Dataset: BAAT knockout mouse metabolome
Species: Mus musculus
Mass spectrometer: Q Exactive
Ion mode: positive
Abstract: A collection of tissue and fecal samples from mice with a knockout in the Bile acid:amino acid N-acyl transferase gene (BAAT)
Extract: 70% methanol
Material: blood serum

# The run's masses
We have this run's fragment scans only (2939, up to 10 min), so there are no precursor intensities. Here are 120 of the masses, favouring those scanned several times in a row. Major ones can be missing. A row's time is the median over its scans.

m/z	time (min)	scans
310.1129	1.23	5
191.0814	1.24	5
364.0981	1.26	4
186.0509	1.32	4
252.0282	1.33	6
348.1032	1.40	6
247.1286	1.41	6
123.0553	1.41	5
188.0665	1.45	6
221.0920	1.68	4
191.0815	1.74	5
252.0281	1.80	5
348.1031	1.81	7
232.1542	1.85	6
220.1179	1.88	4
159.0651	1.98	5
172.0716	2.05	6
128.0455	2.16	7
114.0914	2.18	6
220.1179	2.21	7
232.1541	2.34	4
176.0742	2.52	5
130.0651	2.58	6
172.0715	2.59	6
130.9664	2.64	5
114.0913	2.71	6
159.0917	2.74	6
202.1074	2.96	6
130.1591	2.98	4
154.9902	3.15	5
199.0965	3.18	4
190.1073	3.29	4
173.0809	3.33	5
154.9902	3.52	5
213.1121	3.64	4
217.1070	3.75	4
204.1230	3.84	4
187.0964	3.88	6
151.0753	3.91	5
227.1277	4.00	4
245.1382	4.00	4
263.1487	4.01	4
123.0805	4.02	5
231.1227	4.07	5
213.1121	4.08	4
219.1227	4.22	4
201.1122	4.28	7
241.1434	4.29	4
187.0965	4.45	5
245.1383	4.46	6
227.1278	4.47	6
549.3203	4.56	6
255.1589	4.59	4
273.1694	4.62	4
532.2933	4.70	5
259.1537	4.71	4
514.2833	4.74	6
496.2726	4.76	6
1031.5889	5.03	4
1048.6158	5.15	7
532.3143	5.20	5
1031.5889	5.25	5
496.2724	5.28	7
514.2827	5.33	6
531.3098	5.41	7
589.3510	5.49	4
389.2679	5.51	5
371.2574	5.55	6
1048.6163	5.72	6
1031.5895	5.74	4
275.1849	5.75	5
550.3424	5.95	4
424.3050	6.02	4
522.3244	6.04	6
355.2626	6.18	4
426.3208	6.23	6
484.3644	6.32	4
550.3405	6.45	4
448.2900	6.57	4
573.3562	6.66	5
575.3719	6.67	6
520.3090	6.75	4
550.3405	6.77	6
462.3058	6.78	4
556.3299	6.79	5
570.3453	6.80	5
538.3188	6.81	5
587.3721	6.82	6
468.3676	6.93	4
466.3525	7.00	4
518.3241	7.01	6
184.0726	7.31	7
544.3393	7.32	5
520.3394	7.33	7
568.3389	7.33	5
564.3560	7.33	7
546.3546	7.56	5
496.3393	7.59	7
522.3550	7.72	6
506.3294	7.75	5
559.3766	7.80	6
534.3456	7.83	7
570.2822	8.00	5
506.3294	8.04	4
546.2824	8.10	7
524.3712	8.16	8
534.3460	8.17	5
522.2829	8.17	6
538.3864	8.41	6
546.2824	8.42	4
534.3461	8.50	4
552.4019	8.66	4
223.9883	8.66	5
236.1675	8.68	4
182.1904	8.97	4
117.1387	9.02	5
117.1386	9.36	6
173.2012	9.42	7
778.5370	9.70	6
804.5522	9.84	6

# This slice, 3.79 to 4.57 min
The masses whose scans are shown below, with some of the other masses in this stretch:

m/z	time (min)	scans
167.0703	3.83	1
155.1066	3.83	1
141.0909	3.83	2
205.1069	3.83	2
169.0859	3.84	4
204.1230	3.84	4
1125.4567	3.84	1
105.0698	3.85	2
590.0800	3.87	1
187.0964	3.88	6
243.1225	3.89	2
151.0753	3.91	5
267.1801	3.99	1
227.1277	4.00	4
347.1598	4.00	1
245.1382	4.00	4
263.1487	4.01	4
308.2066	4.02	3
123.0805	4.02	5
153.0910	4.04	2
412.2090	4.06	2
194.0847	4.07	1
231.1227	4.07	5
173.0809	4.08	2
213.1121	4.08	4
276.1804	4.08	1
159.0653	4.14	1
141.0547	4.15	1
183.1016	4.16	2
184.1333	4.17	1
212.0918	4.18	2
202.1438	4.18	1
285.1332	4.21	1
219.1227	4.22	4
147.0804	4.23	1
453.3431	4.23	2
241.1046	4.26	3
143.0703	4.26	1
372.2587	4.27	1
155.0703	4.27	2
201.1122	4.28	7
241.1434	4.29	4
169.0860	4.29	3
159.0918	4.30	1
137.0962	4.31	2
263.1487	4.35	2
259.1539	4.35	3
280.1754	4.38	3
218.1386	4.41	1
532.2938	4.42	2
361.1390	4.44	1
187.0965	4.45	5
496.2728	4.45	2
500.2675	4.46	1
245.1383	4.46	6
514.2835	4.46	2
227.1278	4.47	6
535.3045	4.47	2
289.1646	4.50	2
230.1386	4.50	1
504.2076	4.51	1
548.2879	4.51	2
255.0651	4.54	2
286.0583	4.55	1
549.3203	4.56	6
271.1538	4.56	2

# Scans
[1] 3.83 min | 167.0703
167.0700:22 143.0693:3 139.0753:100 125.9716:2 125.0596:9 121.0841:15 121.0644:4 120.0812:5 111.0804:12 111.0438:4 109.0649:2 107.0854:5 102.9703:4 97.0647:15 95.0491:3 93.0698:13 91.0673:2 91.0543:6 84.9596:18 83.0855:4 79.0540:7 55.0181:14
Ion formula C9H11O3+; adduct and structure open.
Peak assignments: 55.0181 = C3H3O+; 79.0540 = C6H7+ (C3H4O3 lost); 83.0855 = C6H11+ (C3O3 lost); 91.0543 = C7H7+ (C2H4O3 lost); 93.0698 = C7H9+ (C2H2O3 lost); 97.0647 = C6H9O+ (C3H2O2 lost); 111.0804 = C7H11O+ (C2O2 lost); 121.0644 = C8H9O+ (CH2O2 lost); 125.0596 = C7H9O2+ (C2H2O lost); 139.0753 = C8H11O2+ (CO lost); 167.0700 = precursor

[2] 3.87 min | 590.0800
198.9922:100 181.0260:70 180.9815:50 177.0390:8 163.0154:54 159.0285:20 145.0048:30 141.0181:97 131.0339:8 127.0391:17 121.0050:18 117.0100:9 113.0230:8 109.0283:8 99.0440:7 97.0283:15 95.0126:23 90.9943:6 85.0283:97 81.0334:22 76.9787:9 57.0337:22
Ion C18H31Cl3NO14+, likely [M+NH4]+ of C18H27Cl3O14; structure open.
Candidates for C18H27Cl3O14 [M+NH4]+, with the chance of each: O=C(O)C1OC(OCC2OC(OC3(CCl)OC(CCl)C(O)C3O)C(O)C(O)C2Cl)C(O)C(O)C1O: 24%; O=C(O)C1OC(OC2C(OC3(CCl)OC(CCl)C(O)C3O)OC(CO)C(Cl)C2O)C(O)C(O)C1O (in silico): 3%; something else: 73%
Peak assignments: 57.0337 = C3H5O+; 76.9787 = C2H2ClO+; 81.0334 = C5H5O+; 85.0283 = C4H5O2+; 90.9943 = C3H4ClO+; 95.0126 = C5H3O2+; 97.0283 = C5H5O2+; 99.0440 = C5H7O2+; 109.0283 = C6H5O2+; 113.0230 = C5H5O3+; 117.0100 = C5H6ClO+; 121.0050 = C4H6ClO2+; 127.0391 = C6H7O3+; 131.0339 = C5H7O4+; 141.0181 = C6H5O4+; 145.0048 = C6H6ClO2+; 159.0285 = C6H7O5+; 163.0154 = C6H8ClO3+; 177.0390 = C6H9O6+; 180.9815 = C6H7Cl2O2+; 181.0260 = C6H10ClO4+; 198.9922 = C6H9Cl2O3+

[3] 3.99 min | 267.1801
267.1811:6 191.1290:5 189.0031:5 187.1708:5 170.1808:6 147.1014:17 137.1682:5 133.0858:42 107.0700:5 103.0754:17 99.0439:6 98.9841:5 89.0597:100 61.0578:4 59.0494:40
Ion C12H27O6+, likely [M+H]+ of C12H26O6; structure open.
Candidates for C12H26O6 [M+H]+, with the chance of each: CC(O)COCCOCCOCCOCC(C)O: 8%; CC(CO)OCCOCCOCCOC(C)CO: 5%; OCCCOCCOCCOCCOCCCO: 5%; CC(CO)OCC(C)OCCOCCOCCO (in silico): 4%; CC(O)COC(C)COCCOCCOCCO (in silico): 3%; something else: 75%
Peak assignments: 59.0494 = C3H7O+; 89.0597 = C4H9O2+; 99.0439 = C5H7O2+; 103.0754 = C5H11O2+; 107.0700 = C4H11O3+; 133.0858 = C6H13O3+; 147.1014 = C7H15O3+; 267.1811 = precursor

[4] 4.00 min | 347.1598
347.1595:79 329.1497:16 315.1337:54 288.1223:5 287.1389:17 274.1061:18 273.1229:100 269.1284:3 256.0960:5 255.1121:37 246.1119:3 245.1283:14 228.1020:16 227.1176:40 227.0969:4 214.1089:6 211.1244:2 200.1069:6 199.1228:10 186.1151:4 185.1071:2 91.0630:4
Ion formula C18H23N2O5+; adduct and structure open.
Peak assignments: 199.1228 = C13H15N2+; 200.1069 = C13H14NO+; 227.1176 = C14H15N2O+; 228.1020 = C14H14NO2+; 245.1283 = C14H17N2O2+; 255.1121 = C15H15N2O2+ (C3H8O3 lost); 256.0960 = C15H14NO3+ (C3H9NO2 lost); 273.1229 = C15H17N2O3+ (C3H6O2 lost); 274.1061 = C15H16NO4+ (C3H7NO lost); 287.1389 = C16H19N2O3+ (C2H4O2 lost); 288.1223 = C16H18NO4+ (C2H5NO lost); 315.1337 = C17H19N2O4+ (CH4O lost); 329.1497 = C18H21N2O4+ (H2O lost); 347.1595 = precursor

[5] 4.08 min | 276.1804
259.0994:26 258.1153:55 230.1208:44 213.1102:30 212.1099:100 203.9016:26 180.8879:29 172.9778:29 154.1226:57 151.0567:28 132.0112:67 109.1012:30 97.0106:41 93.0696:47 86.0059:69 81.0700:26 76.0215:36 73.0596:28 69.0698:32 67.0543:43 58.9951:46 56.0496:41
Tentative composition C13H26NO5+. This spectrum alone may not be enough to confirm it.

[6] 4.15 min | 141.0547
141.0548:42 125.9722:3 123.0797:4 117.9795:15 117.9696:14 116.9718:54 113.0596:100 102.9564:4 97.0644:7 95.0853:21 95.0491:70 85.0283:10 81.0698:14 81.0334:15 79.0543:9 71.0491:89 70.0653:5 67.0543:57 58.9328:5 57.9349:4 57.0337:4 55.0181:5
Ion formula C7H9O3+; adduct and structure open.
Peak assignments: 55.0181 = C3H3O+ (C4H6O2 lost); 67.0543 = C5H7+ (C2H2O3 lost); 71.0491 = C4H7O+ (C3H2O2 lost); 79.0543 = C6H7+ (CH2O3 lost); 81.0334 = C5H5O+ (C2H4O2 lost); 85.0283 = C4H5O2+ (C3H4O lost); 95.0491 = C6H7O+ (CH2O2 lost); 97.0644 = C6H9O+ (CO2 lost); 113.0596 = C6H9O2+ (CO lost); 141.0548 = precursor

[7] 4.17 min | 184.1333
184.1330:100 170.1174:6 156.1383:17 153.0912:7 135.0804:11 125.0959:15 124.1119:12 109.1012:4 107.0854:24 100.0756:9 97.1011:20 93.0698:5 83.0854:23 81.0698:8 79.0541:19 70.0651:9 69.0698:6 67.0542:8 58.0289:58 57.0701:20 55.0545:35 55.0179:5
Ion formula C10H18NO2+; adduct and structure open.
Peak assignments: 55.0179 = C3H3O+; 55.0545 = C4H7+; 57.0701 = C4H9+; 58.0289 = C2H4NO+; 67.0542 = C5H7+; 69.0698 = C5H9+; 70.0651 = C4H8N+; 79.0541 = C6H7+; 81.0698 = C6H9+; 83.0854 = C6H11+; 93.0698 = C7H9+ (C3H9NO2 lost); 97.1011 = C7H13+ (C3H5NO2 lost); 100.0756 = C5H10NO+ (C5H8O lost); 107.0854 = C8H11+ (C2H7NO2 lost); 109.1012 = C8H13+ (C2H5NO2 lost); 124.1119 = C8H14N+ (C2H4O2 lost); 125.0959 = C8H13O+ (C2H5NO lost); 135.0804 = C9H11O+; 153.0912 = C9H13O2+ (CH5N lost); 156.1383 = C9H18NO+ (CO lost); 170.1174 = C9H16NO2+ (CH2 lost); 184.1330 = precursor

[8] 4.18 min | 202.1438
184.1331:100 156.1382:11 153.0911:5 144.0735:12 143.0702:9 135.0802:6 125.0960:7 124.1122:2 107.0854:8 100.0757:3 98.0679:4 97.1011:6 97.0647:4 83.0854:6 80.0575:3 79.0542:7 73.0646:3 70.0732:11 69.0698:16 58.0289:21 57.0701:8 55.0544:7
Likely 9-(methylamino)-9-oxononanoic acid, CNC(=O)CCCCCCCC(=O)O (C10H19NO3, [M+H]+).
Candidates for C10H19NO3 [M+H]+, with the chance of each: 9-(methylamino)-9-oxononanoic acid, CNC(=O)CCCCCCCC(=O)O: 73%; something else: 27%
Peak assignments: 55.0544 = C4H7+; 57.0701 = C4H9+; 58.0289 = C2H4NO+; 69.0698 = C5H9+; 79.0542 = C6H7+; 83.0854 = C6H11+; 97.0647 = C6H9O+; 97.1011 = C7H13+; 107.0854 = C8H11+; 125.0960 = C8H13O+ (C2H7NO2 lost); 135.0802 = C9H11O+; 143.0702 = C7H11O3+ (C3H9N lost); 153.0911 = C9H13O2+; 156.1382 = C9H18NO+ (CH2O2 lost); 184.1331 = C10H18NO2+ (H2O lost)

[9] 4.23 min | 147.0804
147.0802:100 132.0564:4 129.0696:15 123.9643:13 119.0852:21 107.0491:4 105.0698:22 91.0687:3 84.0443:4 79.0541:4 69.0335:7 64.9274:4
Ion formula C10H11O+; adduct and structure open.
Peak assignments: 69.0335 = C4H5O+ (C6H6 lost); 79.0541 = C6H7+ (C4H4O lost); 105.0698 = C8H9+ (C2H2O lost); 107.0491 = C7H7O+ (C3H4 lost); 119.0852 = C9H11+ (CO lost); 129.0696 = C10H9+ (H2O lost); 132.0564 = C9H8O+•; 147.0802 = precursor

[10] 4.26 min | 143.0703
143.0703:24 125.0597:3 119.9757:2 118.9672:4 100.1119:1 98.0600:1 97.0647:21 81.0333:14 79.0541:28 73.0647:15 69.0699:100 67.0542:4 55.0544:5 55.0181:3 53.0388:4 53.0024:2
Ion formula C7H11O3+; adduct and structure open. Possibly formed in the source.
Peak assignments: 55.0544 = C4H7+ (C3H4O3 lost); 69.0699 = C5H9+ (C2H2O3 lost); 73.0647 = C4H9O+ (C3H2O2 lost); 79.0541 = C6H7+ (CH2O2 + H2O lost); 81.0333 = C5H5O+ (C2H6O2 lost); 97.0647 = C6H9O+ (CH2O2 lost); 143.0703 = precursor

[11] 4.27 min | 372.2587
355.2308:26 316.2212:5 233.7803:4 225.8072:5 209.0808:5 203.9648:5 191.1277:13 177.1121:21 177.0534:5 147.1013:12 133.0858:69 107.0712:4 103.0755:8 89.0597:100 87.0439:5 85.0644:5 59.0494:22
Ion C16H38NO8+, likely [M+NH4]+ of C16H34O8; structure open. Likely class: Organooxygen compounds.
Candidates for C16H34O8 [M+NH4]+, with the chance of each: COCCOCCOCCOCCOCCOCCOCCOC: 8%; CC(O)COC(C)COCCOCCOCCOCCOCCO (in silico): 6%; OCCCOCCOCCOCCOCCOCCOCCCO: 4%; something else: 82%
Peak assignments: 59.0494 = C3H7O+; 85.0644 = C5H9O+; 87.0439 = C4H7O2+; 89.0597 = C4H9O2+; 103.0755 = C5H11O2+; 107.0712 = C4H11O3+; 133.0858 = C6H13O3+; 147.1013 = C7H15O3+; 177.1121 = C8H17O4+; 191.1277 = C9H19O4+

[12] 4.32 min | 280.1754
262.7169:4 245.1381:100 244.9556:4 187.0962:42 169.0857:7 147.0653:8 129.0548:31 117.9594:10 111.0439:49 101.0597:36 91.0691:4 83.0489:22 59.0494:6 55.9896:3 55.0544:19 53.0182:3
Ion formula C12H26NO6+; adduct and structure open. Likely class: Fatty Acyls.
Peak assignments: 55.0544 = C4H7+; 59.0494 = C3H7O+; 83.0489 = C5H7O+; 101.0597 = C5H9O2+; 111.0439 = C6H7O2+; 129.0548 = C6H9O3+; 147.0653 = C6H11O4+; 169.0857 = C9H13O3+; 187.0962 = C9H15O4+; 245.1381 = C12H21O5+ (H2O + NH3 lost)

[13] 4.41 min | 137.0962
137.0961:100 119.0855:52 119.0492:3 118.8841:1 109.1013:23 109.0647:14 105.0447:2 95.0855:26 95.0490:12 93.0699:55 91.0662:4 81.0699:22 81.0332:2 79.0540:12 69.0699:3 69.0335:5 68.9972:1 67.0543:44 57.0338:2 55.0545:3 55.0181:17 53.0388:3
Ion formula C9H13O+; adduct and structure open.
Peak assignments: 53.0388 = C4H5+ (C5H8O lost); 55.0181 = C3H3O+ (C6H10 lost); 55.0545 = C4H7+ (C5H6O lost); 67.0543 = C5H7+ (C4H6O lost); 69.0335 = C4H5O+ (C5H8 lost); 69.0699 = C5H9+ (C4H4O lost); 79.0540 = C6H7+ (C3H6O lost); 81.0332 = C5H5O+ (C4H8 lost); 81.0699 = C6H9+ (C3H4O lost); 93.0699 = C7H9+ (C2H4O lost); 95.0490 = C6H7O+ (C3H6 lost); 95.0855 = C7H11+ (C2H2O lost); 109.0647 = C7H9O+ (C2H4 lost); 109.1013 = C8H13+ (CO lost); 119.0855 = C9H11+ (H2O lost); 137.0961 = precursor

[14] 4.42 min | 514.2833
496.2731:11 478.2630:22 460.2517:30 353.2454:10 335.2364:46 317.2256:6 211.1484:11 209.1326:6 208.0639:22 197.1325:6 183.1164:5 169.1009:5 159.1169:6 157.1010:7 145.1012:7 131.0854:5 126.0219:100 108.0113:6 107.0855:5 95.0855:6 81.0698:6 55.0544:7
Ion formula C26H44NO7S+; adduct and structure open.
Peak assignments: 55.0544 = C4H7+; 81.0698 = C6H9+; 95.0855 = C7H11+; 107.0855 = C8H11+; 108.0113 = C2H6NO2S+; 126.0219 = C2H8NO3S+; 131.0854 = C10H11+; 145.1012 = C11H13+; 157.1010 = C12H13+; 159.1169 = C12H15+; 169.1009 = C13H13+; 183.1164 = C14H15+; 197.1325 = C15H17+; 208.0639 = C7H14NO4S+; 209.1326 = C16H17+; 211.1484 = C16H19+; 317.2256 = C24H29+; 335.2364 = C24H31O+; 460.2517 = C26H38NO4S+ (3 H2O lost); 478.2630 = C26H40NO5S+ (2 H2O lost); 496.2731 = C26H42NO6S+ (H2O lost)

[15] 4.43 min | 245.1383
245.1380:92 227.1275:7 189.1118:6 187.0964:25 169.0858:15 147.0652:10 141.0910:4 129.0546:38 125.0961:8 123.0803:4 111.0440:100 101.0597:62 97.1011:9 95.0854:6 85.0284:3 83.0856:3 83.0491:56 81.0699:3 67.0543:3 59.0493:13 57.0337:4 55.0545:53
Ion formula C12H21O5+; adduct and structure open.
Peak assignments: 55.0545 = C4H7+; 57.0337 = C3H5O+; 59.0493 = C3H7O+; 83.0491 = C5H7O+; 95.0854 = C7H11+; 97.1011 = C7H13+; 101.0597 = C5H9O2+; 111.0440 = C6H7O2+; 123.0803 = C8H11O+; 125.0961 = C8H13O+; 129.0546 = C6H9O3+; 141.0910 = C8H13O2+; 147.0652 = C6H11O4+ (C6H10O lost); 169.0858 = C9H13O3+ (C3H8O2 lost); 187.0964 = C9H15O4+ (C3H6O lost); 189.1118 = C9H17O4+ (C3H4O lost); 227.1275 = C12H19O4+ (H2O lost); 245.1380 = precursor

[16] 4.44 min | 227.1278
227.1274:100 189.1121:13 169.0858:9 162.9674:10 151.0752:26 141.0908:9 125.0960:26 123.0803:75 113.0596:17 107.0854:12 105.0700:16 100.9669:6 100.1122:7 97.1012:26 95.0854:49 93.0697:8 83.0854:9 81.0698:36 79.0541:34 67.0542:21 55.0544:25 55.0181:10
Ion formula C12H19O4+; adduct and structure open.
Peak assignments: 55.0181 = C3H3O+; 55.0544 = C4H7+; 67.0542 = C5H7+; 79.0541 = C6H7+; 81.0698 = C6H9+; 83.0854 = C6H11+; 93.0697 = C7H9+; 95.0854 = C7H11+; 97.1012 = C7H13+; 105.0700 = C8H9+; 107.0854 = C8H11+; 113.0596 = C6H9O2+; 123.0803 = C8H11O+; 125.0960 = C8H13O+; 141.0908 = C8H13O2+ (C4H6O2 lost); 151.0752 = C9H11O2+ (C3H8O2 lost); 169.0858 = C9H13O3+ (C3H6O lost); 189.1121 = C9H17O4+ (C3H2 lost); 227.1274 = precursor

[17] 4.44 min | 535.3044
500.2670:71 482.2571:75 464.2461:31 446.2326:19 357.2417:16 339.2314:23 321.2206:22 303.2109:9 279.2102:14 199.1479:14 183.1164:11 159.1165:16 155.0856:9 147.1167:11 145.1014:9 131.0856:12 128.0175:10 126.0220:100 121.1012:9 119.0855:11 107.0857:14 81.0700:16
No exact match. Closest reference: a known compound, CC(CCC(=O)O)C1CCC2C3C(O)CC4CC(NCCS(=O)(=O)O)CCC4(C)C3CC(O)C12C ([M+NH4]+ 533.3255), shifted by +1.9793 (+O -CH2). Ion C25H47N2O8S+, neutral C25H43NO8S. The formula is firmer than the structure.
Peak assignments: 81.0700 = C6H9+; 107.0857 = C8H11+; 119.0855 = C9H11+; 121.1012 = C9H13+; 126.0220 = C2H8NO3S+; 131.0856 = C10H11+; 145.1014 = C11H13+; 147.1167 = C11H15+; 159.1165 = C12H15+; 183.1164 = C14H15+; 199.1479 = C15H19+; 357.2417 = C23H33O3+; 446.2326 = C22H38O7S+•; 464.2461 = C25H38NO5S+; 482.2571 = C25H40NO6S+ (2 H2O + NH3 lost); 500.2670 = C25H42NO7S+ (H2O + NH3 lost)

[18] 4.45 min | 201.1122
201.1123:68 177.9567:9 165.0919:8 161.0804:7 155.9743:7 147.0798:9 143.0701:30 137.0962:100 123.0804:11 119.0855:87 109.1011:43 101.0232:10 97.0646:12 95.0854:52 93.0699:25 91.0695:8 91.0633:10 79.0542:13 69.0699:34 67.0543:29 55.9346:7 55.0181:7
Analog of Azelaic acid (O=C(O)CCCCCCCC(=O)O); mass difference +12.0000, +C. Formula C10H16O4, [M+H]+. Treat the relationship as a lead only.
Peak assignments: 55.0181 = C3H3O+; 67.0543 = C5H7+; 69.0699 = C5H9+; 79.0542 = C6H7+; 93.0699 = C7H9+; 95.0854 = C7H11+; 97.0646 = C6H9O+; 109.1011 = C8H13+ (C2H4O4 lost); 119.0855 = C9H11+; 123.0804 = C8H11O+ (C2H6O3 lost); 137.0962 = C9H13O+ (CH2O2 + H2O lost); 147.0798 = C10H11O+ (3 H2O lost); 201.1123 = precursor

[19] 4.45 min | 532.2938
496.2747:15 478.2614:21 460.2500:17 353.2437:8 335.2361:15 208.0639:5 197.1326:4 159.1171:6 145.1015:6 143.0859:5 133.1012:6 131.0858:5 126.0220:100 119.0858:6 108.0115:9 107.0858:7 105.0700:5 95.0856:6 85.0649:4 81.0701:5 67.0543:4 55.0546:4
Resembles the [M+H-H2O]+ spectrum of taurohyocholic acid (CC(CCC(=O)NCCS(=O)(=O)O)C1CCC2C3C(O)C(O)C4CC(O)CCC4(C)C3CCC12C, m/z 498.2884); the precursor differs by +H2O2. Ion formula C26H46NO8S+. The scaffold is a hypothesis.
Peak assignments: 67.0543 = C5H7+; 81.0701 = C6H9+; 85.0649 = C5H9O+; 95.0856 = C7H11+; 105.0700 = C8H9+; 107.0858 = C8H11+; 108.0115 = C2H6NO2S+; 119.0858 = C9H11+; 126.0220 = C2H8NO3S+; 131.0858 = C10H11+; 133.1012 = C10H13+; 143.0859 = C11H11+; 145.1015 = C11H13+; 159.1171 = C12H15+; 197.1326 = C15H17+; 208.0639 = C7H14NO4S+

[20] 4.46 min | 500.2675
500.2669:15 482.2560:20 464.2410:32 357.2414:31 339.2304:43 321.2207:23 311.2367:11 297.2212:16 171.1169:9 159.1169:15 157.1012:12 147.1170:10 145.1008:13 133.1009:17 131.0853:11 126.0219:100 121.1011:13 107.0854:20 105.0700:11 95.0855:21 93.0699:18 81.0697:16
Elutes with scan 17, and together they fit one molecule, C25H43NO8S, as [M+NH4]+ there and [M+H-H2O]+ here. That would make the ion C25H42NO7S+.
Peak assignments: 81.0697 = C6H9+; 93.0699 = C7H9+; 95.0855 = C7H11+; 105.0700 = C8H9+; 107.0854 = C8H11+; 121.1011 = C9H13+; 126.0219 = C2H8NO3S+; 131.0853 = C10H11+; 133.1009 = C10H13+; 145.1008 = C11H13+; 147.1170 = C11H15+; 157.1012 = C12H13+; 159.1169 = C12H15+; 171.1169 = C13H15+; 297.2212 = C21H29O+; 311.2367 = C22H31O+; 321.2207 = C23H29O+; 339.2304 = C23H31O2+; 357.2414 = C23H33O3+; 482.2560 = C25H40NO6S+ (H2O lost); 500.2669 = precursor

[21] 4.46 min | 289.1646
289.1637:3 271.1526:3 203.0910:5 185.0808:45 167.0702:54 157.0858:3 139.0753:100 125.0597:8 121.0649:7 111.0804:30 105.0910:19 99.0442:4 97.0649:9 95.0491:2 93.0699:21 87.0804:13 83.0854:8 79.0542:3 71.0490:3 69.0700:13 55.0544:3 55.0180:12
Ion C14H25O6+, likely [M+H]+ of C14H24O6; structure open.
Peak assignments: 55.0180 = C3H3O+; 69.0700 = C5H9+; 83.0854 = C6H11+; 87.0804 = C5H11O+; 93.0699 = C7H9+; 97.0649 = C6H9O+; 105.0910 = C5H13O2+; 111.0804 = C7H11O+; 121.0649 = C8H9O+; 125.0597 = C7H9O2+; 139.0753 = C8H11O2+; 185.0808 = C9H13O4+; 203.0910 = C9H15O5+ (C5H10O lost); 289.1637 = precursor

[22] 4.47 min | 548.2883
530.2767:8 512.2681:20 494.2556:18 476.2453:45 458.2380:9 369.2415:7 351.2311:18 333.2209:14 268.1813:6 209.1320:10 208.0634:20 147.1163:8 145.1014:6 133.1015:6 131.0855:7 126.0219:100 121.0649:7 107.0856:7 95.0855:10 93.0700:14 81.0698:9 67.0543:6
Ion C26H46NO9S+, likely [M+H]+ of C26H45NO9S; structure open. Likely class: Steroids and steroid derivatives.
Candidates for C26H45NO9S [M+H]+, with the chance of each: CC(CCC(=O)NCCS(=O)(=O)O)C1C(O)C(O)C2C3CC(O)C4(O)CC(O)CCC4(C)C3CCC12C (in silico): 10%; CC(CCC(=O)NCCS(=O)(=O)O)C1CCC2C3C(O)C(O)C4CC(O)C(O)CC4(C)C3CC(O)C12C (in silico): 3%; something else: 87%
Peak assignments: 67.0543 = C5H7+; 81.0698 = C6H9+; 93.0700 = C7H9+; 95.0855 = C7H11+; 107.0856 = C8H11+; 121.0649 = C8H9O+; 126.0219 = C2H8NO3S+; 131.0855 = C10H11+; 133.1015 = C10H13+; 145.1014 = C11H13+; 147.1163 = C11H15+; 208.0634 = C7H14NO4S+; 209.1320 = C16H17+; 333.2209 = C24H29O+; 351.2311 = C24H31O2+; 369.2415 = C24H33O3+; 458.2380 = C22H36NO9+ (C4H10S lost); 476.2453 = C26H38NO5S+; 494.2556 = C26H40NO6S+ (3 H2O lost); 512.2681 = C26H42NO7S+ (2 H2O lost); 530.2767 = C26H44NO8S+ (H2O lost)

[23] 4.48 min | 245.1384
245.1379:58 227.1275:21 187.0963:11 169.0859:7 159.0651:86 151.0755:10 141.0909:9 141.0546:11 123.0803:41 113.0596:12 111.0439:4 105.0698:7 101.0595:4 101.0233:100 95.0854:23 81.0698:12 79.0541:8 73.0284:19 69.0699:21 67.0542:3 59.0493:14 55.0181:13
Ion formula C12H21O5+; adduct and structure open.
Peak assignments: 55.0181 = C3H3O+; 59.0493 = C3H7O+; 69.0699 = C5H9+; 73.0284 = C3H5O2+; 79.0541 = C6H7+; 81.0698 = C6H9+; 95.0854 = C7H11+; 101.0233 = C4H5O3+; 105.0698 = C8H9+; 111.0439 = C6H7O2+; 113.0596 = C6H9O2+; 123.0803 = C8H11O+; 141.0546 = C7H9O3+; 141.0909 = C8H13O2+; 151.0755 = C9H11O2+; 159.0651 = C7H11O4+ (C5H10O lost); 169.0859 = C9H13O3+ (C3H8O2 lost); 187.0963 = C9H15O4+ (C3H6O lost); 227.1275 = C12H19O4+ (H2O lost); 245.1379 = precursor

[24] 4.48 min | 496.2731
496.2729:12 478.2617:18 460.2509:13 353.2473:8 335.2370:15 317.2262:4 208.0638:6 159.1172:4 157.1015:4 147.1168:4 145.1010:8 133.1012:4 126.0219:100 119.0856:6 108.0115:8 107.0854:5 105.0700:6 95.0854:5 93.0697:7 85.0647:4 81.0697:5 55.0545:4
Ion formula C26H42NO6S+; adduct and structure open.
Peak assignments: 55.0545 = C4H7+; 81.0697 = C6H9+; 85.0647 = C5H9O+; 93.0697 = C7H9+; 95.0854 = C7H11+; 105.0700 = C8H9+; 107.0854 = C8H11+; 108.0115 = C2H6NO2S+; 119.0856 = C9H11+; 126.0219 = C2H8NO3S+; 133.1012 = C10H13+; 145.1010 = C11H13+; 147.1168 = C11H15+; 157.1015 = C12H13+; 159.1172 = C12H15+; 208.0638 = C7H14NO4S+; 317.2262 = C24H29+; 335.2370 = C24H31O+; 353.2473 = C24H33O2+; 460.2509 = C26H38NO4S+ (2 H2O lost); 478.2617 = C26H40NO5S+ (H2O lost); 496.2729 = precursor

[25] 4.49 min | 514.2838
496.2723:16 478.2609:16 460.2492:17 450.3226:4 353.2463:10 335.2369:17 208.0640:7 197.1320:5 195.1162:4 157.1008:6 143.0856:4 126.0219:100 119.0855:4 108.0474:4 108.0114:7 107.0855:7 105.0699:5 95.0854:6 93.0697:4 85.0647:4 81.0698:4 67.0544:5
Ion C26H44NO7S+, likely [M+H]+ of C26H43NO7S; structure open.
Candidates for C26H43NO7S [M+H]+, with the chance of each: 7-oxo-taurodeoxycholate, CC(CCC(=O)NCCS(=O)(=O)O)C1CCC2C3C(=O)CC4CC(O)CCC4(C)C3CC(O)C12C: 7%; CC(CCC(=O)NCCS(=O)(=O)O)C1CCC2C3C(=O)C(O)C4CC(O)CCC4(C)C3CCC12C (in silico): 6%; something else: 87%
Peak assignments: 67.0544 = C5H7+; 81.0698 = C6H9+; 93.0697 = C7H9+; 95.0854 = C7H11+; 105.0699 = C8H9+; 107.0855 = C8H11+; 108.0114 = C2H6NO2S+; 119.0855 = C9H11+; 126.0219 = C2H8NO3S+; 157.1008 = C12H13+; 195.1162 = C15H15+; 197.1320 = C15H17+; 208.0640 = C7H14NO4S+; 335.2369 = C24H31O+; 353.2463 = C24H33O2+; 460.2492 = C23H40O7S+•; 478.2609 = C26H40NO5S+ (2 H2O lost); 496.2723 = C26H42NO6S+ (H2O lost)

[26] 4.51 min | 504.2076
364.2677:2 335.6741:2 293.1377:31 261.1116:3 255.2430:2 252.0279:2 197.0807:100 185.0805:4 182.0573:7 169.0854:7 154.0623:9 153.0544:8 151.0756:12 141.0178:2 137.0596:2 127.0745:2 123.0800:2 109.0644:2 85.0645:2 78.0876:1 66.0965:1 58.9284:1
Ion C22H34NO12+, likely [M+NH4]+ of C22H30O12; structure open.
Peak assignments: 151.0756 = C9H11O2+; 153.0544 = C8H9O3+; 169.0854 = C9H13O3+; 197.0807 = C10H13O4+; 293.1377 = C16H21O5+

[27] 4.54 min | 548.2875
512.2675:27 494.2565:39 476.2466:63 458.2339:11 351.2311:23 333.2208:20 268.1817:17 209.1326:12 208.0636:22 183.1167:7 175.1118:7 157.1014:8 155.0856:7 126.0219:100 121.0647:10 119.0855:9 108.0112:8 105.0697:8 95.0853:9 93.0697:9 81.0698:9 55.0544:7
Ion C26H46NO9S+, likely [M+H]+ of C26H45NO9S; structure open.
Candidates for C26H45NO9S [M+H]+, with the chance of each: CC(CCC(=O)NCCS(=O)(=O)O)C1C(O)C(O)C2C3CC(O)C4(O)CC(O)CCC4(C)C3CCC12C (in silico): 10%; CC(CCC(=O)NCCS(=O)(=O)O)C1CCC2C3C(O)C(O)C4CC(O)C(O)CC4(C)C3CC(O)C12C (in silico): 3%; something else: 87%
Peak assignments: 55.0544 = C4H7+; 81.0698 = C6H9+; 93.0697 = C7H9+; 95.0853 = C7H11+; 105.0697 = C8H9+; 108.0112 = C2H6NO2S+; 119.0855 = C9H11+; 121.0647 = C8H9O+; 126.0219 = C2H8NO3S+; 155.0856 = C12H11+; 157.1014 = C12H13+; 175.1118 = C12H15O+; 183.1167 = C14H15+; 208.0636 = C7H14NO4S+; 209.1326 = C16H17+; 268.1817 = C19H24O+•; 333.2208 = C24H29O+; 351.2311 = C24H31O2+; 458.2339 = C26H36NO4S+; 476.2466 = C26H38NO5S+; 494.2565 = C26H40NO6S+ (3 H2O lost); 512.2675 = C26H42NO7S+ (2 H2O lost)

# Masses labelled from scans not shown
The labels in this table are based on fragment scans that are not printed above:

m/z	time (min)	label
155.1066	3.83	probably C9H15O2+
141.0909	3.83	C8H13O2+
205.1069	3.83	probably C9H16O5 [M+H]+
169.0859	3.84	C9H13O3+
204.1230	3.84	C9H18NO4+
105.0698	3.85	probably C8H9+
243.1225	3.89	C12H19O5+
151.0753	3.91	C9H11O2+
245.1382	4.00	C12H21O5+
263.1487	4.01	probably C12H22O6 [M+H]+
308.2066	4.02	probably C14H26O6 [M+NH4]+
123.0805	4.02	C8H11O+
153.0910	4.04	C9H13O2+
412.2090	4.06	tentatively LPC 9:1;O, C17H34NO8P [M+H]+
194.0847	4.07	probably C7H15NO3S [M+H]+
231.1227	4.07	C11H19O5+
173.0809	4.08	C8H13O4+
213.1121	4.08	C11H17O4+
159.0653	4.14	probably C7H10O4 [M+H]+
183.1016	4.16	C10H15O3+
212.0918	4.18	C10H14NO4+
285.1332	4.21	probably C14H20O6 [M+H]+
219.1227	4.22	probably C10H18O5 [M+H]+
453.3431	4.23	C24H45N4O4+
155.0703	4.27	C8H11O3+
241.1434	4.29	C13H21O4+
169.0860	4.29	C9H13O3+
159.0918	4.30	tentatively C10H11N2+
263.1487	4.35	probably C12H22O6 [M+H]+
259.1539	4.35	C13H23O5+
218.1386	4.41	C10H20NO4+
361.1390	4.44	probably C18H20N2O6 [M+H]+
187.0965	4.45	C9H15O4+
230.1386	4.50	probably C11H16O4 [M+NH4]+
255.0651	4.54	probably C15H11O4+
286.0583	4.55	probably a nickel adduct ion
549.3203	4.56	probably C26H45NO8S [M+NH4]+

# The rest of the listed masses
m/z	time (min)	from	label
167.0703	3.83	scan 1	C9H11O3+
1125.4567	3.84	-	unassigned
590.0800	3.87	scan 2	probably C18H27Cl3O14 [M+NH4]+
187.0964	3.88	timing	probably [M+H-H2O]+ of the molecule that gives 205.1069 (C9H16O5)
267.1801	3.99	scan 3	probably C12H26O6 [M+H]+
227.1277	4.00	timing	probably [M+H-2H2O]+ of the molecule that gives 263.1487 (C12H22O6)
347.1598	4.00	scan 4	C18H23N2O5+
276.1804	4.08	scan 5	tentatively C13H26NO5+
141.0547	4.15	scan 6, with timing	probably [M+H-H2O]+ of the molecule that gives 159.0653 (C7H10O4)
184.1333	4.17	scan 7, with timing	probably [M+H-H2O]+ of the molecule that gives 202.1438 (likely 9-(methylamino)-9-oxononanoic acid)
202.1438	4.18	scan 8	likely 9-(methylamino)-9-oxononanoic acid, C10H19NO3 [M+H]+
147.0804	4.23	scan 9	C10H11O+
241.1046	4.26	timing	probably [M+Na]+ of the molecule that gives 219.1227 (C10H18O5)
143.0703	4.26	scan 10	C7H11O3+
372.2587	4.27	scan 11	probably C16H34O8 [M+NH4]+
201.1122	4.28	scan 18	probably C10H16O4 [M+H]+
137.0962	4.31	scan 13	C9H13O+
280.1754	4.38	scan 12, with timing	probably [M+NH4]+ of the molecule that gives 263.1487 (C12H22O6)
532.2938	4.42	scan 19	C26H46NO8S+
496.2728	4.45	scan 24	C26H42NO6S+
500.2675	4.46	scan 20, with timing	probably [M+H-H2O]+ of the molecule that gives 535.3045 (C25H43NO8S)
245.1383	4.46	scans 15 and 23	C12H21O5+
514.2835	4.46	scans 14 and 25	probably C26H43NO7S [M+H]+
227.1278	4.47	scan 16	C12H19O4+
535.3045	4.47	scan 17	probably C25H43NO8S [M+NH4]+
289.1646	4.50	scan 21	probably C14H24O6 [M+H]+
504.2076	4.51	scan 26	probably C22H30O12 [M+NH4]+
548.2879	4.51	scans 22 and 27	probably C26H45NO9S [M+H]+
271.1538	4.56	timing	probably [M+H-H2O]+ of the molecule that gives 289.1646 (C14H24O6)

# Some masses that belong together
- At 3.83 min, 2 masses probably come from one molecule, C9H16O5: 205.1069 [M+H]+ and 187.0964 [M+H-H2O]+.
- At 4.01 min, 2 masses probably come from one molecule, C12H22O6: 263.1487 [M+H]+ and 227.1277 [M+H-2H2O]+.
- At 4.14 min, 2 masses probably come from one molecule, C7H10O4: 159.0653 [M+H]+ and 141.0547 [M+H-H2O]+.
- At 4.18 min, 2 masses probably come from one molecule, likely 9-(methylamino)-9-oxononanoic acid (C10H19NO3): 202.1438 [M+H]+ and 184.1333 [M+H-H2O]+.
- At 4.22 min, 2 masses probably come from one molecule, C10H18O5: 219.1227 [M+H]+ and 241.1046 [M+Na]+.
- At 4.35 min, 2 masses probably come from one molecule, C12H22O6: 263.1487 [M+H]+ and 280.1754 [M+NH4]+.
- At 4.47 min, 2 masses probably come from one molecule, C25H43NO8S: 535.3045 [M+NH4]+ and 500.2675 [M+H-H2O]+.
- At 4.50 min, 2 masses probably come from one molecule, C14H24O6: 289.1646 [M+H]+ and 271.1538 [M+H-H2O]+.